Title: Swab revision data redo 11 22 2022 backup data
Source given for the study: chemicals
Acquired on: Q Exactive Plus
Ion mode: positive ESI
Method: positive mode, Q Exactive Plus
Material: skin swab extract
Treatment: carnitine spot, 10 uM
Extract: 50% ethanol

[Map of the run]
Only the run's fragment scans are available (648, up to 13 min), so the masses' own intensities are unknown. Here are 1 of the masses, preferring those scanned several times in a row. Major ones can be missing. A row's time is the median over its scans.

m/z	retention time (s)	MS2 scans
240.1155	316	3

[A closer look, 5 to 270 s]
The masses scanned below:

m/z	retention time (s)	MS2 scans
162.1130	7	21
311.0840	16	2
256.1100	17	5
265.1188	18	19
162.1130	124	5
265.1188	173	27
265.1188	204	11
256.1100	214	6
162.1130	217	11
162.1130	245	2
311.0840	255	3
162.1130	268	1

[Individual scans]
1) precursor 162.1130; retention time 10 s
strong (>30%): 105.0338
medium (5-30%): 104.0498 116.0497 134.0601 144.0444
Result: The ion is C7H16NO3+. A better scan would help confirm this. Some main peaks are unassigned, so the spectrum may be mixed.

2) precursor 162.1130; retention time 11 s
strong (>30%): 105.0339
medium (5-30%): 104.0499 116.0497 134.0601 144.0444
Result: The ion is C7H16NO3+. A better scan would help confirm this. Some main peaks are unassigned, so the spectrum may be mixed.

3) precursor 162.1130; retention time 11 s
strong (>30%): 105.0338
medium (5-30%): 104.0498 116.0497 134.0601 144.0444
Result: The ion is C7H16NO3+. A better scan would help confirm this. Some main peaks are unassigned, so the spectrum may be mixed.

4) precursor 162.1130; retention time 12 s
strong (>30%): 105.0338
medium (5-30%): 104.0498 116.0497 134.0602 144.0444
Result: The ion is C7H16NO3+. A better scan would help confirm this. Some main peaks are unassigned, so the spectrum may be mixed.

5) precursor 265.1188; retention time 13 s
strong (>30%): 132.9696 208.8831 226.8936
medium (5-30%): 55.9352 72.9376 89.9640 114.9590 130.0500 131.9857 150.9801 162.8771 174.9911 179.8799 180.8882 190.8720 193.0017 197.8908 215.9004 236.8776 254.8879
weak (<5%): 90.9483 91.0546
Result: Best ion formula, uncertain: C13H17N2O4+. A better scan would help confirm this. Some main peaks are unassigned, so the spectrum may be mixed.

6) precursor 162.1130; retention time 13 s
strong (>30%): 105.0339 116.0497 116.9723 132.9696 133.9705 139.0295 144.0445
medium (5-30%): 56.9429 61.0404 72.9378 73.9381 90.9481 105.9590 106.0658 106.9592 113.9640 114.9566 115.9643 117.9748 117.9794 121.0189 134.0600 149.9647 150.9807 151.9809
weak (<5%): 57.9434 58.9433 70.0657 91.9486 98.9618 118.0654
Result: The ion is C7H16NO3+. A better scan would help confirm this.

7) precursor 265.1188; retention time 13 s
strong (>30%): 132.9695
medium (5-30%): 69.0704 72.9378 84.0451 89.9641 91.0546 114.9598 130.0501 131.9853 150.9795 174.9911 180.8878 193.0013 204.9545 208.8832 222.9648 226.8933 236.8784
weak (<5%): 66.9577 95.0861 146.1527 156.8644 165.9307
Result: Best ion formula, uncertain: C13H17N2O4+. A better scan would help confirm this. Some main peaks are unassigned, so the spectrum may be mixed.

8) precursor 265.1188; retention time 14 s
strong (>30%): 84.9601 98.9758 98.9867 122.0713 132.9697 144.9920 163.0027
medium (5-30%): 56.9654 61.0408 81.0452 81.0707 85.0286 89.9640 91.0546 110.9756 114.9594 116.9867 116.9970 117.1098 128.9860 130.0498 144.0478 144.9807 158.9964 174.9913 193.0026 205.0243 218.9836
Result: Best ion formula, uncertain: C13H17N2O4+. A better scan would help confirm this. Some main peaks are unassigned, so the spectrum may be mixed.

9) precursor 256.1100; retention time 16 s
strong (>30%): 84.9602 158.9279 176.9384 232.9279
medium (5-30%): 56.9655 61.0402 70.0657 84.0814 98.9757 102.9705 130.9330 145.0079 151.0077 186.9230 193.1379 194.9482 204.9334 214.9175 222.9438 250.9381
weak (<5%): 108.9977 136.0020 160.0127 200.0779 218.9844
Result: Likely inorganic or metal-containing ion.

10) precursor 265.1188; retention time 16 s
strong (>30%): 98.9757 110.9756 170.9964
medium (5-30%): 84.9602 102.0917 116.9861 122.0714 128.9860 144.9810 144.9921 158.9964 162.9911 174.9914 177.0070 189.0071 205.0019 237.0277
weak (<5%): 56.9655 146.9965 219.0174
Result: Reads as calcium adduct ion (CaC7H21N4O4+).

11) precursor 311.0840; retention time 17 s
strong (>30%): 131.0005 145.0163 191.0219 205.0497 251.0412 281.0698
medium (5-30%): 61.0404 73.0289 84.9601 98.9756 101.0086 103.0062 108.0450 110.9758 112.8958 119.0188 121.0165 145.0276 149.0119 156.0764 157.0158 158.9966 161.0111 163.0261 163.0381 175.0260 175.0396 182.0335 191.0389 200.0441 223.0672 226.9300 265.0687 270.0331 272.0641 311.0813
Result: Likely metal adduct ion.

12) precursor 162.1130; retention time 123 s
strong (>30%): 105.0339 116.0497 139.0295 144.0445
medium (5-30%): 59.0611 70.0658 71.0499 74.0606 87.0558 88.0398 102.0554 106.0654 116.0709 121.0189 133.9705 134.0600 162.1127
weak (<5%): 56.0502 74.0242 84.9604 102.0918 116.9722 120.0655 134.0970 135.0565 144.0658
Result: Best ion formula, uncertain: C7H16NO3+.

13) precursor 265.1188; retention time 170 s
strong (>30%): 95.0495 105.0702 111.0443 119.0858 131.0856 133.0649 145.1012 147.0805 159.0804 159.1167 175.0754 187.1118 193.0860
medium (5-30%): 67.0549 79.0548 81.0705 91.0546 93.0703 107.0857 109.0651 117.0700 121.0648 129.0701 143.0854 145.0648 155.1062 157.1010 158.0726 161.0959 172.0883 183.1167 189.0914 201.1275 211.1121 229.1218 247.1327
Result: Likely Phenylacetylglutamine, NC(=O)CCC(NC(=O)Cc1ccccc1)C(=O)O (C13H16N2O4, [M+H]+). Likely class: Carboxylic acids and derivatives. A better scan would help confirm this.
Peak assignments:
- 193.0860: C11H13O3+ (loss of C2H4N2O)
- 189.0914: C12H13O2+ (loss of CH4N2O2)
- 175.0754: C11H11O2+ (loss of C2H6N2O2)
- 172.0883: C12H12O+•
- 161.0959: C11H13O+
- 159.1167: C12H15+
- 159.0804: C11H11O+
- 158.0726: C11H10O+•
- 157.1010: C12H13+
- 155.1062: C9H15O2+
- 147.0805: C10H11O+
- 145.1012: C11H13+
- 145.0648: C10H9O+
- 143.0854: C11H11+
- 133.0649: C9H9O+
- 131.0856: C10H11+
- 129.0701: C10H9+
- 121.0648: C8H9O+ (piece *C(=O)Cc1ccccc1)
- 119.0858: C9H11+
- 117.0700: C9H9+
- 111.0443: C6H7O2+
- 109.0651: C7H9O+
- 107.0857: C8H11+
- 105.0702: C8H9+
- 95.0495: C6H7O+
- 93.0703: C7H9+ (piece *Cc1ccccc1)
- 91.0546: C7H7+ benzyl/tropylium
- 81.0705: C6H9+
- 79.0548: C6H7+ (piece *c1ccccc1)
- 67.0549: C5H7+
Chance of each structure for C13H16N2O4 [M+H]+:
- Phenylacetylglutamine, NC(=O)CCC(NC(=O)Cc1ccccc1)C(=O)O, p=72%
- none of these, p=28%

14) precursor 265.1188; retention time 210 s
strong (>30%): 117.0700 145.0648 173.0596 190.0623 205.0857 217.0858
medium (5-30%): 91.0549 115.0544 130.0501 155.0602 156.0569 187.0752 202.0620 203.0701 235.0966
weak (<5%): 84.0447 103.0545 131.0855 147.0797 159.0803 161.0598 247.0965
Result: Likely formula C13H16N2O4 ([M+H]+, ion C13H17N2O4+).
Peak assignments:
- 205.0857: C12H13O3+ (loss of CH4N2O)
- 203.0701: C12H11O3+ (loss of CH6N2O)
- 190.0623: C11H10O3+•
- 187.0752: C12H11O2+ (loss of CH6N2O2)
- 173.0596: C11H9O2+ (loss of C2H8N2O2)
- 161.0598: C10H9O2+
- 159.0803: C11H11O+
- 156.0569: C11H8O+•
- 155.0602: C10H7N2+
- 147.0797: C10H11O+
- 145.0648: C10H9O+
- 131.0855: C10H11+
- 130.0501: C5H8NO3+
- 117.0700: C9H9+
- 115.0544: C9H7+
- 103.0545: C8H7+
- 91.0549: C7H7+
- 84.0447: C4H6NO+

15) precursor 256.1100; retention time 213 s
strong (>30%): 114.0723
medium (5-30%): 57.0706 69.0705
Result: By mass alone: 69.0705 C5H9+, 57.0706 C4H9+.

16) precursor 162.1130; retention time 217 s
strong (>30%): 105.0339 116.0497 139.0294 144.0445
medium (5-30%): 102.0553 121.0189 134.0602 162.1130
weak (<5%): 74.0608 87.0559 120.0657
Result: Best ion formula, uncertain: C7H16NO3+. This spectrum alone may not be enough to confirm it.

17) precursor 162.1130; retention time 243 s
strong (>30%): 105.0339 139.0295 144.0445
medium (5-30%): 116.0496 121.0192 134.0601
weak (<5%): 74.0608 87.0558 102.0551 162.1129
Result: Best ion formula, uncertain: C7H16NO3+. This spectrum alone may not be enough to confirm it.

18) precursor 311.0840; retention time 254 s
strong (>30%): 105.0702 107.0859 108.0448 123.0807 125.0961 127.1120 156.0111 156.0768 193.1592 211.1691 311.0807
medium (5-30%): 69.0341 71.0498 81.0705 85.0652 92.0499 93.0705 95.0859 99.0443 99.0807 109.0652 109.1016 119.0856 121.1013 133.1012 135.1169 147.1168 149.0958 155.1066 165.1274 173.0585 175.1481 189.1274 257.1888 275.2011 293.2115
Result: [M+H]+ of C12H14N4O4S; probably Sulfadimethoxine, COc1cc(NS(=O)(=O)c2ccc(N)cc2)nc(OC)n1 or a near isomer. A better scan would help confirm this.
Peak assignments:
- 311.0807: precursor
- 189.1274: C11H15N3+•
- 173.0585: C9H7N3O+•
- 165.1274: C9H15N3+•
- 156.0768: C6H10N3O2+
- 156.0111: C6H6NO2S+
- 155.1066: C9H15O2+
- 149.0958: C10H13O+
- 135.1169: C10H15+
- 133.1012: C10H13+
- 125.0961: C8H13O+
- 123.0807: C8H11O+
- 121.1013: C9H13+
- 119.0856: C9H11+
- 109.1016: C8H13+
- 109.0652: C7H9O+
- 108.0448: C6H6NO+
- 107.0859: C8H11+
- 105.0702: C8H9+
- 99.0807: C6H11O+
- 99.0443: C5H7O2+
- 95.0859: C7H11+
- 93.0705: C7H9+
- 92.0499: C6H6N+
- 85.0652: C5H9O+
- 81.0705: C6H9+
- 71.0498: C4H7O+
- 69.0341: C4H5O+
Chance of each structure for C12H14N4O4S [M+H]+:
- Sulfadimethoxine, COc1cc(NS(=O)(=O)c2ccc(N)cc2)nc(OC)n1, p=31%
- Sulfadoxine, COc1ncnc(NS(=O)(=O)c2ccc(N)cc2)c1OC, p=6%
- sulphamoprine, COc1cc(OC)nc(NS(=O)(=O)c2ccc(N)cc2)n1, p=5%
- none of these, p=58%

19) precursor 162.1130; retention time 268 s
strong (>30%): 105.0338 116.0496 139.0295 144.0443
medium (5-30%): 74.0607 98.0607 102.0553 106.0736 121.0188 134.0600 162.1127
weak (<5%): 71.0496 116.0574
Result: Best ion formula, uncertain: C7H16NO3+. This spectrum alone may not be enough to confirm it.

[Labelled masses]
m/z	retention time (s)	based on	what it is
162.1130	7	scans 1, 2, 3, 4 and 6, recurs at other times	probably C7H16NO3+ (the spectrum may be mixed) (perhaps background, or a peak's tail)
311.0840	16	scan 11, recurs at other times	probably a metal adduct ion (perhaps background, or a peak's tail)
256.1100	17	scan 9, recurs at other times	probably an inorganic or metal-containing ion (perhaps background, or a peak's tail)
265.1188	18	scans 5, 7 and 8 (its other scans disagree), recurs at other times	tentatively C13H17N2O4+ (the spectrum may be mixed) (perhaps background, or a peak's tail)
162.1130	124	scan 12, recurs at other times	tentatively C7H16NO3+ (perhaps background, or a peak's tail)
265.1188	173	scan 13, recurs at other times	likely Phenylacetylglutamine, C13H16N2O4 [M+H]+ (perhaps background, or a peak's tail)
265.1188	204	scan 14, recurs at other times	probably C13H16N2O4 [M+H]+ (perhaps background, or a peak's tail)
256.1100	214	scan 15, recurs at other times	unassigned (perhaps background, or a peak's tail)
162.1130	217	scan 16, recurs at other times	tentatively C7H16NO3+ (perhaps background, or a peak's tail)
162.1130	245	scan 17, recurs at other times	tentatively C7H16NO3+ (perhaps background, or a peak's tail)
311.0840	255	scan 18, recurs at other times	likely Sulfadimethoxine or an isomer, C12H14N4O4S [M+H]+, often an added standard (perhaps background, or a peak's tail)
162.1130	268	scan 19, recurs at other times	tentatively C7H16NO3+ (perhaps background, or a peak's tail)